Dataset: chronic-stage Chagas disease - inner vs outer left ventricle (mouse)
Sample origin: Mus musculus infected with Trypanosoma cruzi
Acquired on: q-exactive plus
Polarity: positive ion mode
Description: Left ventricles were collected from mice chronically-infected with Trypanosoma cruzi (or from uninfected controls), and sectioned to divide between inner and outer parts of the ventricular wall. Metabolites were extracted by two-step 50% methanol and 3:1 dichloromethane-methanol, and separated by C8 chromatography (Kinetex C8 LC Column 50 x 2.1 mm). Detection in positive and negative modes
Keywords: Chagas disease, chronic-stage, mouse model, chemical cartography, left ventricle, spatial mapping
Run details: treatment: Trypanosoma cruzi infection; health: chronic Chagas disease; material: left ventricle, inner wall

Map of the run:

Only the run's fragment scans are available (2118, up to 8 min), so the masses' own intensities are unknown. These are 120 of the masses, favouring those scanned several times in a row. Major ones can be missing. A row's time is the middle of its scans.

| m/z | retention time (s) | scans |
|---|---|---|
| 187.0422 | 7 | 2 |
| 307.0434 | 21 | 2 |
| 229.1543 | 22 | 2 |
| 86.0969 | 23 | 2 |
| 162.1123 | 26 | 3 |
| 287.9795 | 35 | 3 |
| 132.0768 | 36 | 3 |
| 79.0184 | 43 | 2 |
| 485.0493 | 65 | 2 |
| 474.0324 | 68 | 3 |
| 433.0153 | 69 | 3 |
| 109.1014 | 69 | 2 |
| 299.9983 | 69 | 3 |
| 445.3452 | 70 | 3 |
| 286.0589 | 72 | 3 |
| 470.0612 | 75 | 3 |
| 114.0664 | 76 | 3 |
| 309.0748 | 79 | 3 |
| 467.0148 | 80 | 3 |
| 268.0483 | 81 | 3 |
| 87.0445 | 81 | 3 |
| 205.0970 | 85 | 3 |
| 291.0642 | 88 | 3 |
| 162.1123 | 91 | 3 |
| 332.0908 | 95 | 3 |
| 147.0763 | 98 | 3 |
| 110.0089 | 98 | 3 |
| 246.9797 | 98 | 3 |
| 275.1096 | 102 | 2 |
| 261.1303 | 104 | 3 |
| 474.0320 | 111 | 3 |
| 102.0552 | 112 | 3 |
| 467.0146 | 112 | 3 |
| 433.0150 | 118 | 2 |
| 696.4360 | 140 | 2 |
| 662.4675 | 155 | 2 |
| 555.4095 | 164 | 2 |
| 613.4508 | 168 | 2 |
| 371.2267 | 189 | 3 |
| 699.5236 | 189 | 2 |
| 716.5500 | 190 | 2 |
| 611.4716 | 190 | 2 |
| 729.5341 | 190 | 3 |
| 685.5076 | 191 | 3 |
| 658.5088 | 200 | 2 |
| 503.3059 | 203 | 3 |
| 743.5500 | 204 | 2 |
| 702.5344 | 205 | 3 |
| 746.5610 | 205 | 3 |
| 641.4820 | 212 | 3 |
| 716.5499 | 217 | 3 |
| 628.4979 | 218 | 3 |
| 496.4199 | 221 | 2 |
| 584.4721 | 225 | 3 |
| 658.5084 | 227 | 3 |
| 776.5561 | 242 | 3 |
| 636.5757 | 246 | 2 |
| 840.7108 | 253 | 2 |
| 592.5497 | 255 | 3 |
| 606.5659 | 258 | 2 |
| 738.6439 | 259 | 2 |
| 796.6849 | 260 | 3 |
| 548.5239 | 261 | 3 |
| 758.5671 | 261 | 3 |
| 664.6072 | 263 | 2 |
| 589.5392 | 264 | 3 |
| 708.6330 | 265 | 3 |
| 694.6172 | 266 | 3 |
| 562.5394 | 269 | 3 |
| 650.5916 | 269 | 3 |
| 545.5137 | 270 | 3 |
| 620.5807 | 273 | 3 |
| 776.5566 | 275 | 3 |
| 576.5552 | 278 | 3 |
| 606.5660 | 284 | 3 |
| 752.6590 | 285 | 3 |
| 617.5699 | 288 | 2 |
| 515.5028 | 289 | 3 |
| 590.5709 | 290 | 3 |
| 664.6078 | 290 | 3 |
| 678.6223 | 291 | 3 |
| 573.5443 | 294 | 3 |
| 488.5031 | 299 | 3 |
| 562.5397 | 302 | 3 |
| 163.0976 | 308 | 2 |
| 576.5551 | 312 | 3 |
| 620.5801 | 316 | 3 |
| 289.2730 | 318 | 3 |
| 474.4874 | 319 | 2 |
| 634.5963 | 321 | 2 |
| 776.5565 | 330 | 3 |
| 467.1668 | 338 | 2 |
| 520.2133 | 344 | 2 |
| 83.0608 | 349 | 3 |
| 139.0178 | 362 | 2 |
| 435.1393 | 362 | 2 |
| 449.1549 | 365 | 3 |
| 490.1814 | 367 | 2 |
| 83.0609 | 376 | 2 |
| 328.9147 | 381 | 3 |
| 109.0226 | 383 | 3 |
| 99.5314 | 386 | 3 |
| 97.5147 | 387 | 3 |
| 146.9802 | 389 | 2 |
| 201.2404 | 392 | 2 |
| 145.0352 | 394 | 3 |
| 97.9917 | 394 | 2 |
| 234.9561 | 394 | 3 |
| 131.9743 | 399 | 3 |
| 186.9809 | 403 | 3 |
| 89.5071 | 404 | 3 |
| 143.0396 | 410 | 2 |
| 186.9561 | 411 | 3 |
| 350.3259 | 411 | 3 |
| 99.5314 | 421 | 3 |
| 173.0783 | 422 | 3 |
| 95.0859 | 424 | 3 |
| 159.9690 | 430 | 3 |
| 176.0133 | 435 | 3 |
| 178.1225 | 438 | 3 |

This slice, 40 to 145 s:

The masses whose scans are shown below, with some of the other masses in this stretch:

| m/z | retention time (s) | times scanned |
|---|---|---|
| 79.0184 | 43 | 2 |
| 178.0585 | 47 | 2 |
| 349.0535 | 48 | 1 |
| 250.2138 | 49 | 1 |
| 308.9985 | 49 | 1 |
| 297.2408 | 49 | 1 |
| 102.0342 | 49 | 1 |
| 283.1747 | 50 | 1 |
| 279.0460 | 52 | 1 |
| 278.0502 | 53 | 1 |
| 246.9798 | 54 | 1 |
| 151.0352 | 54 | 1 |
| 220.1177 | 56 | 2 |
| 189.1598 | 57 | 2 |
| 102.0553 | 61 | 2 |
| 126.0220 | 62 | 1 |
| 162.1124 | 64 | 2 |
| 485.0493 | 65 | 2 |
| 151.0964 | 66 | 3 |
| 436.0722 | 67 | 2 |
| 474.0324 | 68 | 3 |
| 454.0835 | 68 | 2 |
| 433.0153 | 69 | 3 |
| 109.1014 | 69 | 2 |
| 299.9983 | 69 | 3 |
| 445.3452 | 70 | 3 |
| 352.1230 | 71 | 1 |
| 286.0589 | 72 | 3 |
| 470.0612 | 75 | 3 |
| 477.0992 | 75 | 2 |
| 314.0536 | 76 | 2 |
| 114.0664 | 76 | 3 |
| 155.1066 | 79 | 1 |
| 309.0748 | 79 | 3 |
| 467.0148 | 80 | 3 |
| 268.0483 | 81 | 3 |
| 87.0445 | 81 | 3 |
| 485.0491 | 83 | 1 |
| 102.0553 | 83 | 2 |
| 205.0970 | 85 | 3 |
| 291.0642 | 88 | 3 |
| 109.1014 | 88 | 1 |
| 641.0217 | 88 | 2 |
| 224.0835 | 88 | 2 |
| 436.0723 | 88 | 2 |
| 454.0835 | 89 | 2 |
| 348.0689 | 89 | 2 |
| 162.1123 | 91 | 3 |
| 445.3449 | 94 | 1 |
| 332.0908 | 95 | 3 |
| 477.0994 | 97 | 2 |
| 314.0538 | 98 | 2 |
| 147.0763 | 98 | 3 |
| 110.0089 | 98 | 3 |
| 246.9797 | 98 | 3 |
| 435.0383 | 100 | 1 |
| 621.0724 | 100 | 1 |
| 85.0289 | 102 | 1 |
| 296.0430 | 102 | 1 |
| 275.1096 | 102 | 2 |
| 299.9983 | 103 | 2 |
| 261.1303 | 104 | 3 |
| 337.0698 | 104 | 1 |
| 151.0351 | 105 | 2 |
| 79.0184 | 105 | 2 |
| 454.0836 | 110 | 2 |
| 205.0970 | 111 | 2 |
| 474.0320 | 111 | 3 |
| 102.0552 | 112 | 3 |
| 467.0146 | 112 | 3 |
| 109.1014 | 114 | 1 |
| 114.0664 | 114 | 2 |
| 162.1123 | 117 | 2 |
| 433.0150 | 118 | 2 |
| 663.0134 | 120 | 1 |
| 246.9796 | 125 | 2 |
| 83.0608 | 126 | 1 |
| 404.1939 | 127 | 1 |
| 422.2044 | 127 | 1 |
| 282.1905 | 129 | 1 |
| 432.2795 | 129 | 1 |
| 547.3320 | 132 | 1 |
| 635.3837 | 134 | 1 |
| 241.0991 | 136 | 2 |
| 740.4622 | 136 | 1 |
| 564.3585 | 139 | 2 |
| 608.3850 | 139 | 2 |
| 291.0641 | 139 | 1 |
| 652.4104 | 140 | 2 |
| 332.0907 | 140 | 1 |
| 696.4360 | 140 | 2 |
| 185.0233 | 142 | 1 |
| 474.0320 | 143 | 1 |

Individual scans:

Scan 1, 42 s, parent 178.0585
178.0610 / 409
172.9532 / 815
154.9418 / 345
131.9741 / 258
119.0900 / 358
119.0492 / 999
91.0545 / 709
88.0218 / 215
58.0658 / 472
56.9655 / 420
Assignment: Ion formula C6H9N3NaO2+; adduct and structure open. A better scan would help confirm this.

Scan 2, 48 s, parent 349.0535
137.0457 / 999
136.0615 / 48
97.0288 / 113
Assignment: Tentatively Inosine-5'-monophosphate, O=c1nc[nH]c2c1ncn2C1OC(COP(=O)(O)O)C(O)C1O (C10H13N4O8P, [M+H]+). Class: Purine nucleotides.
Assigned peaks: 137.0457: C5H5N4O+; 136.0615: C4H10NO4+; 97.0288: C5H5O2+
Chance of each structure for C10H13N4O8P [M+H]+: 68% Inosine-5'-monophosphate, O=c1nc[nH]c2c1ncn2C1OC(COP(=O)(O)O)C(O)C1O; 32% none of these

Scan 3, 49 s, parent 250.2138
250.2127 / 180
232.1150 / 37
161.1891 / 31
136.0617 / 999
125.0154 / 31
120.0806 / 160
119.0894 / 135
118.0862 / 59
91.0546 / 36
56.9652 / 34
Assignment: Ion formula C14H29NNaO+; adduct and structure open. Another ion of the same compound would help confirm this. Some main peaks are unassigned, so the spectrum may be mixed.

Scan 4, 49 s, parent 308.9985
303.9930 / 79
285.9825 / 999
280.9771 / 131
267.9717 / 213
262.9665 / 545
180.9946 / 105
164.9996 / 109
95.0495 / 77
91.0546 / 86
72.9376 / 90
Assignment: Reads as inorganic or metal-containing ion.

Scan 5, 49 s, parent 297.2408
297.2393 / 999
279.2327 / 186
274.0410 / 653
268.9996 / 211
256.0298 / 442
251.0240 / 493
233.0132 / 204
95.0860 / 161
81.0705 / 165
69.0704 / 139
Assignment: Fragments with one fitting formula: 95.0860 C7H11+, 81.0705 C6H9+, 69.0704 C5H9+. No confident formula. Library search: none.

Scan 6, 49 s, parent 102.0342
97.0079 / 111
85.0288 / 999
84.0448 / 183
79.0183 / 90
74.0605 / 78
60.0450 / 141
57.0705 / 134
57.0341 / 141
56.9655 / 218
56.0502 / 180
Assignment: No confident formula. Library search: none.

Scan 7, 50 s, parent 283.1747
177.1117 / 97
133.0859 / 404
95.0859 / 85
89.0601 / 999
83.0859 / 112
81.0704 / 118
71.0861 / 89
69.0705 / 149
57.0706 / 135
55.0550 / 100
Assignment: Tentatively Hexaethylene glycol, OCCOCCOCCOCCOCCOCCO (C12H26O7, [M+H]+). Class: Organooxygen compounds.
Assigned peaks: 95.0859: C7H11+; 89.0601: C4H9O2+; 83.0859: C6H11+; 81.0704: C6H9+; 71.0861: C5H11+; 69.0705: C5H9+; 57.0706: C4H9+; 55.0550: C4H7+
Chance of each structure for C12H26O7 [M+H]+: 69% Hexaethylene glycol, OCCOCCOCCOCCOCCOCCO; 31% none of these

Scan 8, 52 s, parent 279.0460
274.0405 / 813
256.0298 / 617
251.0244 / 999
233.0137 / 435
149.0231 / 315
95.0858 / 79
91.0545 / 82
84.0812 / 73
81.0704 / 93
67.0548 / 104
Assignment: Fragments with one fitting formula: 95.0858 C7H11+, 91.0545 C7H7+, 67.0548 C5H7+. No confident formula. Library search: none.

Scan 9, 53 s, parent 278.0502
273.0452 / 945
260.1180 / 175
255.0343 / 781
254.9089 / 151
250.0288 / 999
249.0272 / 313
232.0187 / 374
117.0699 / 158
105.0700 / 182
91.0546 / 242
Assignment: Fragments with one fitting formula: 117.0699 C9H9+, 105.0700 C8H9+, 91.0546 C7H7+. No confident formula. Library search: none.

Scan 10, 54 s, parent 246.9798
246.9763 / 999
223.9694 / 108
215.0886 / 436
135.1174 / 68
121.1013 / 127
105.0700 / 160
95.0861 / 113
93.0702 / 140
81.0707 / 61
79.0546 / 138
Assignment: No confident formula. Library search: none.

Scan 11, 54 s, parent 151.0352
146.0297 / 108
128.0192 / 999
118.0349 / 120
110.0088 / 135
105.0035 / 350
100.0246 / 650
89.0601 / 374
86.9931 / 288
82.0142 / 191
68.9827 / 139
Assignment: Likely magnesium adduct ion: MgC5H7N2O2+.

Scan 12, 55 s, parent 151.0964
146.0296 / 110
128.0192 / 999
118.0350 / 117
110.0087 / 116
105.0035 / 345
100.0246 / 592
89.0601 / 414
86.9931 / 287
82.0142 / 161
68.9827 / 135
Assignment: Ion formula C6H15O4+; adduct and structure open. Some main peaks are unassigned, so the spectrum may be mixed.

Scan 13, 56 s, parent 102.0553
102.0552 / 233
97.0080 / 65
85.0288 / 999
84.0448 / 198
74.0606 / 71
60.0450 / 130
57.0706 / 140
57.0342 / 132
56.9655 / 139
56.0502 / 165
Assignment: Ion C4H8NO2+, likely [M+H]+ of C4H7NO2; structure open.
Assigned peaks: 102.0552: precursor; 85.0288: C4H5O2+; 84.0448: C4H6NO+; 74.0606: C3H8NO+; 60.0450: C2H6NO+; 57.0342: C3H5O+; 56.0502: C3H6N+
Chance of each structure for C4H7NO2 [M+H]+: 33% Acetoacetamide, CC(=O)CC(N)=O; 67% none of these

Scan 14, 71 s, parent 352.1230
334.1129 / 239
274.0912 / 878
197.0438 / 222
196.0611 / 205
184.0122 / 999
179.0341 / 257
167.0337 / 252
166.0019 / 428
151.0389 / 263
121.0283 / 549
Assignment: Ion C13H22NO10+, likely [M+H]+ of C13H21NO10; structure open.

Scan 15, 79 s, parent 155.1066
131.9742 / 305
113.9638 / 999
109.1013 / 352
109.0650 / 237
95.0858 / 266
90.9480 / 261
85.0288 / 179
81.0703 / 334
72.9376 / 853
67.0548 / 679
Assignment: Ion C9H15O2+, likely [M+H]+ of C9H14O2; structure open.
Assigned peaks: 109.1013: C8H13+; 109.0650: C7H9O+; 95.0858: C7H11+; 85.0288: C4H5O2+; 81.0703: C6H9+; 67.0548: C5H7+

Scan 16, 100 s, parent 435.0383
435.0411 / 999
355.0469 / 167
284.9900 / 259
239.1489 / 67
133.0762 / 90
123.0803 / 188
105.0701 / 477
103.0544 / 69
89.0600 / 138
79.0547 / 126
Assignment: Fragments with one fitting formula: 105.0701 C8H9+, 103.0544 C8H7+, 89.0600 C4H9O2+, 79.0547 C6H7+. No confident formula. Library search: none.

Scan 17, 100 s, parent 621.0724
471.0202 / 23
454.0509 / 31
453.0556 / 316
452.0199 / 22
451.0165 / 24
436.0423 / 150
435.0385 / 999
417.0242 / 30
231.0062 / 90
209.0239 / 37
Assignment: Candidate ion formulas, none certain: C18H27N2O18P2+, score 0.09. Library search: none.

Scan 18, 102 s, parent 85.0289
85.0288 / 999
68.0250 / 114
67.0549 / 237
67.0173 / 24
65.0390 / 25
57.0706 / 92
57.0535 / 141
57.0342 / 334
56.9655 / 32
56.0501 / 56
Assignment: Neutral losses: CO to 57.0342. Fragments with one fitting formula: 57.0342 C3H5O+. No confident formula. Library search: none.

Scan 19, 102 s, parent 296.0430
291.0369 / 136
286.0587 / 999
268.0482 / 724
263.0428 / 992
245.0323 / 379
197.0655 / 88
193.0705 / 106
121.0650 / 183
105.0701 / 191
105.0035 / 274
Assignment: Neutral losses: CO to 268.0482. Fragments with one fitting formula: 121.0650 C8H9O+, 105.0701 C8H9+. No confident formula. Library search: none.

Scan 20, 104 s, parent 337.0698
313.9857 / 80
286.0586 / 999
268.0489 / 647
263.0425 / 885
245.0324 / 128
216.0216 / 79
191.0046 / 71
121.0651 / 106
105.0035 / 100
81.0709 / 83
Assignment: Fragments with one fitting formula: 121.0651 C8H9O+. No confident formula. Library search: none.

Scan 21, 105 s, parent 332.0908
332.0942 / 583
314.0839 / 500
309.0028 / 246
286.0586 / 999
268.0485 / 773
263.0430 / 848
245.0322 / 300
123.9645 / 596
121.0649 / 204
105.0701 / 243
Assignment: Fragments with one fitting formula: 121.0649 C8H9O+, 105.0701 C8H9+. No confident formula. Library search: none.

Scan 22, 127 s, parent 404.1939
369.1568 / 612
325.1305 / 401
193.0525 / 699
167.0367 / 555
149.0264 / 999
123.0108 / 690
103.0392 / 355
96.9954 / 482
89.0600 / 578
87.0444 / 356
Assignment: Neutral losses: H2O + NH3 to 369.1568. Fragments with one fitting formula: 103.0392 C4H7O3+, 89.0600 C4H9O2+, 87.0444 C4H7O2+. No confident formula. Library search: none.

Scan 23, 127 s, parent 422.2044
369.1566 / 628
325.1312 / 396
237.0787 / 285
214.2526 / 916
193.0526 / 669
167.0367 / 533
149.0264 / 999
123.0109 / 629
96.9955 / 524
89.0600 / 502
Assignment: Fragments with one fitting formula: 89.0600 C4H9O2+. No confident formula. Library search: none.

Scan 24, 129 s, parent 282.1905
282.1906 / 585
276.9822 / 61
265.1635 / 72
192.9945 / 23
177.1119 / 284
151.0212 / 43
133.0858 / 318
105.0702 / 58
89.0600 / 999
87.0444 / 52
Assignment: Likely 18-Crown-6, C1COCCOCCOCCOCCOCCO1 (C12H24O6, [M+NH4]+).
Assigned peaks: 282.1906: precursor; 105.0702: C8H9+; 89.0600: C4H9O2+; 87.0444: C4H7O2+
Chance of each structure for C12H24O6 [M+NH4]+: 79% 18-Crown-6, C1COCCOCCOCCOCCOCCO1; 21% none of these

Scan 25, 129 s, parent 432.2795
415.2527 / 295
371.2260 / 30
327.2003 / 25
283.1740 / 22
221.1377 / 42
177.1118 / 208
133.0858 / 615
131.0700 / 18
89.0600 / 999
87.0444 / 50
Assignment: Likely Nonaethylene glycol, OCCOCCOCCOCCOCCOCCOCCOCCOCCO (C18H38O10, [M+NH4]+).
Assigned peaks: 415.2527: C18H39O10+; 221.1377: C10H21O5+ from *CCOCCOCCOCCOCCO; 89.0600: C4H9O2+ from *CCOCCO; 87.0444: C4H7O2+
Chance of each structure for C18H38O10 [M+NH4]+: 88% Nonaethylene glycol, OCCOCCOCCOCCOCCOCCOCCOCCOCCO; 12% none of these

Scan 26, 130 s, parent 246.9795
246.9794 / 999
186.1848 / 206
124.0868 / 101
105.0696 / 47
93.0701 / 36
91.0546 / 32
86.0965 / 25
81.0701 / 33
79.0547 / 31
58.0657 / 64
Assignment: No confident formula. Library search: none.

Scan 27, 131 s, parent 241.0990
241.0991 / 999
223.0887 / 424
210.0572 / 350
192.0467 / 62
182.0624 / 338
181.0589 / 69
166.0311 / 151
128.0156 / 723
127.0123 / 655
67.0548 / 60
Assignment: Likely iron adduct ion: FeC10H21N2O+.

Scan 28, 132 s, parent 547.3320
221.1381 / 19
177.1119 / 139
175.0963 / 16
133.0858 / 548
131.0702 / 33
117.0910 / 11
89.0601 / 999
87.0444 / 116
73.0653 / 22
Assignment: [M+H]+ of C24H50O13; probably dodecaethylene glycol, OCCOCCOCCOCCOCCOCCOCCOCCOCCOCCOCCOCCO or a near isomer.
Assigned peaks: 89.0601: C4H9O2+; 87.0444: C4H7O2+
Chance of each structure for C24H50O13 [M+H]+: 42% dodecaethylene glycol, OCCOCCOCCOCCOCCOCCOCCOCCOCCOCCOCCOCCO; 58% none of these

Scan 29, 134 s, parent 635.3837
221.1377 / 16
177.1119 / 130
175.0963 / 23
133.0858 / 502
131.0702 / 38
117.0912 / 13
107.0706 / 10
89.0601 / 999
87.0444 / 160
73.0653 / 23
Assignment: Likely HO-PEG14-OH, OCCOCCOCCOCCOCCOCCOCCOCCOCCOCCOCCOCCOCCOCCO (C28H58O15, [M+H]+).
Assigned peaks: 89.0601: C4H9O2+ from *CCOCCO; 87.0444: C4H7O2+
Chance of each structure for C28H58O15 [M+H]+: 83% HO-PEG14-OH, OCCOCCOCCOCCOCCOCCOCCOCCOCCOCCOCCOCCOCCOCCO; 17% none of these

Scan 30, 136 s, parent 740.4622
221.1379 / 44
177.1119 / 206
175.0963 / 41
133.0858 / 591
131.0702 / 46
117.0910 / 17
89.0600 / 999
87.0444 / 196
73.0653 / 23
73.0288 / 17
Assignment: Likely HO-PEG16-OH, OCCOCCOCCOCCOCCOCCOCCOCCOCCOCCOCCOCCOCCOCCOCCOCCO (C32H66O17, [M+NH4]+).
Assigned peaks: 221.1379: C10H21O5+ from *CCOCCOCCOCCOCCO; 175.0963: C8H15O4+; 131.0702: C6H11O3+; 89.0600: C4H9O2+ from *CCOCCO; 87.0444: C4H7O2+
Chance of each structure for C32H66O17 [M+NH4]+: 84% HO-PEG16-OH, OCCOCCOCCOCCOCCOCCOCCOCCOCCOCCOCCOCCOCCOCCOCCOCCO; 16% none of these

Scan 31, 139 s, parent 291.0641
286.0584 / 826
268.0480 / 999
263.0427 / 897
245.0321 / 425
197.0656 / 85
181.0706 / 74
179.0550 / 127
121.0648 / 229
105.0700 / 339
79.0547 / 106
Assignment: Fragments with one fitting formula: 121.0648 C8H9O+, 105.0700 C8H9+, 79.0547 C6H7+. No confident formula. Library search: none.

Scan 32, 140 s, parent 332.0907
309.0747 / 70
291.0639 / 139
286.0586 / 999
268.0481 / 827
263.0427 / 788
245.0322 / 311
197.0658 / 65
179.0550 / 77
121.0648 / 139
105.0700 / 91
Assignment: Fragments with one fitting formula: 121.0648 C8H9O+, 105.0700 C8H9+. No confident formula. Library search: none.

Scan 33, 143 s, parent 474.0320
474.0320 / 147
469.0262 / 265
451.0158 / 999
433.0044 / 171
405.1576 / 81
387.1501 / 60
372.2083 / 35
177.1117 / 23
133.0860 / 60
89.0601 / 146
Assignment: Fragments with one fitting formula: 89.0601 C4H9O2+. No confident formula. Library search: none.

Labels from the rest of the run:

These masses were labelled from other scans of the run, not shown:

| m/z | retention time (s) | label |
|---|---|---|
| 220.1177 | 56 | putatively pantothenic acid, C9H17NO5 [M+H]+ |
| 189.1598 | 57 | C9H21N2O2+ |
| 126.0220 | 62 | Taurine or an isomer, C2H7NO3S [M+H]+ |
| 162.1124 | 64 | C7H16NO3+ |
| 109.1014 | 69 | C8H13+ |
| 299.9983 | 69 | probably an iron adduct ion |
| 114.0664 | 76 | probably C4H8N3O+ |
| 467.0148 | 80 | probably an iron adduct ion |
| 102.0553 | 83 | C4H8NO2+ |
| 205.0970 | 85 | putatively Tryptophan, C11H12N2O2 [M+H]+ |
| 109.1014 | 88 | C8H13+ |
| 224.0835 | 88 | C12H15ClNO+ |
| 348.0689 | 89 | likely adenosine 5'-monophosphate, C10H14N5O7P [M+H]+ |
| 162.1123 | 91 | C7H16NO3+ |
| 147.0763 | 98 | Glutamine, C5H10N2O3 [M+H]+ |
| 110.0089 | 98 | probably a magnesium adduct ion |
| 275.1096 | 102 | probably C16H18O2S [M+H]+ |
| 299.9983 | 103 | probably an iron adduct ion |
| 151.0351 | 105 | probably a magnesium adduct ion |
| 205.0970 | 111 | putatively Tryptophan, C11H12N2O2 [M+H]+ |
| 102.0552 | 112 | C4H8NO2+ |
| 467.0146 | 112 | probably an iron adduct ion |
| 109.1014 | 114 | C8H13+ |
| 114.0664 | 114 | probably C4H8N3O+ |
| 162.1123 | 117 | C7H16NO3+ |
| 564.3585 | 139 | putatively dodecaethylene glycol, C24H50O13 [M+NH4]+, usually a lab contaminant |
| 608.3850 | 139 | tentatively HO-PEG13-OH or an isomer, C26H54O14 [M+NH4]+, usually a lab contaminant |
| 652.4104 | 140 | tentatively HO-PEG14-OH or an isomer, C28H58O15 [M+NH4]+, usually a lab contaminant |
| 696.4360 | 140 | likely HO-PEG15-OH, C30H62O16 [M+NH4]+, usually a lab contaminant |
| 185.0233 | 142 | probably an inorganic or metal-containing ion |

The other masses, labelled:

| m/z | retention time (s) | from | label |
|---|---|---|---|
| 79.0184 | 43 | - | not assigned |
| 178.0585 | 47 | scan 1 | probably C6H9N3NaO2+ |
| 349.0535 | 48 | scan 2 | tentatively Inosine-5'-monophosphate, C10H13N4O8P [M+H]+ |
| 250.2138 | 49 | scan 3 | probably C14H29NNaO+ (the spectrum may be mixed) |
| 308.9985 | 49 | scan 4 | probably an inorganic or metal-containing ion |
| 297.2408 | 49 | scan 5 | not assigned |
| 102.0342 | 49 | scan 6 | not assigned |
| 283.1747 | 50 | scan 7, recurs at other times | tentatively Hexaethylene glycol, C12H26O7 [M+H]+, usually a lab contaminant (perhaps background, or a peak's tail) |
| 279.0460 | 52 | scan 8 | not assigned |
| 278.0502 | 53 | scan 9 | not assigned |
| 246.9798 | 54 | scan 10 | not assigned |
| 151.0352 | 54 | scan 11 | probably a magnesium adduct ion |
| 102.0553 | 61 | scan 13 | probably C4H7NO2 [M+H]+ |
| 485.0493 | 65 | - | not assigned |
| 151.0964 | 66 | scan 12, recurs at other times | probably C6H15O4+ (the spectrum may be mixed) (perhaps background, or a peak's tail) |
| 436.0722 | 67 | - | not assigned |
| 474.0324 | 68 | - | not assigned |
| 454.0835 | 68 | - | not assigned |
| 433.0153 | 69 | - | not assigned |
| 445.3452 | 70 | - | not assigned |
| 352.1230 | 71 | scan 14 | probably C13H21NO10 [M+H]+ |
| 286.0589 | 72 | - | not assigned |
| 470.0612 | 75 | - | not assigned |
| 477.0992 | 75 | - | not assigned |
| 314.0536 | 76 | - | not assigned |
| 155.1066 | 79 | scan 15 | probably C9H14O2 [M+H]+ |
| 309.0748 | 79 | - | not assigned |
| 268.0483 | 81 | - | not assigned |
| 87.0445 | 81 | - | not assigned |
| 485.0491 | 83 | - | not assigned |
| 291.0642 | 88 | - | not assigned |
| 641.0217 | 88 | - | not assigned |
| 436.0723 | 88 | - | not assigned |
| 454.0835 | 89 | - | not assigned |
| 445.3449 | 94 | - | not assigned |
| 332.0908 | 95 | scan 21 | not assigned |
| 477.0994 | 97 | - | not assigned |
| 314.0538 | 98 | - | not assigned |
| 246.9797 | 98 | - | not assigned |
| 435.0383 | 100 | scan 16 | not assigned |
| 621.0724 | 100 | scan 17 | not assigned |
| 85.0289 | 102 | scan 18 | not assigned |
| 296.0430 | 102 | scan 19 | not assigned |
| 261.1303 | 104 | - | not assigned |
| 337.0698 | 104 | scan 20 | not assigned |
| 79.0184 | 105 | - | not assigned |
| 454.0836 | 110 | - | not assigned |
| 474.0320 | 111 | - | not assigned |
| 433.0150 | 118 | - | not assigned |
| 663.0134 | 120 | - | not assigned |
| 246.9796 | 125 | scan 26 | not assigned |
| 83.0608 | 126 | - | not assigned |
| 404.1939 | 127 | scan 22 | not assigned |
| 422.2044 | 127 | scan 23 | not assigned |
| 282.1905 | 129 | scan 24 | likely 18-Crown-6, C12H24O6 [M+NH4]+, usually a lab contaminant |
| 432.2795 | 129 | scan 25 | likely Nonaethylene glycol, C18H38O10 [M+NH4]+, usually a lab contaminant |
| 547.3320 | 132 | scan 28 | likely dodecaethylene glycol or an isomer, C24H50O13 [M+H]+, usually a lab contaminant |
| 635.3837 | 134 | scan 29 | likely HO-PEG14-OH, C28H58O15 [M+H]+, usually a lab contaminant |
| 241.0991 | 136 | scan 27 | probably an iron adduct ion |
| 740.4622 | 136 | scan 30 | likely HO-PEG16-OH, C32H66O17 [M+NH4]+, usually a lab contaminant |
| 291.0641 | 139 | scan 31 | not assigned |
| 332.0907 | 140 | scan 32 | not assigned |
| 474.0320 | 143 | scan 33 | not assigned |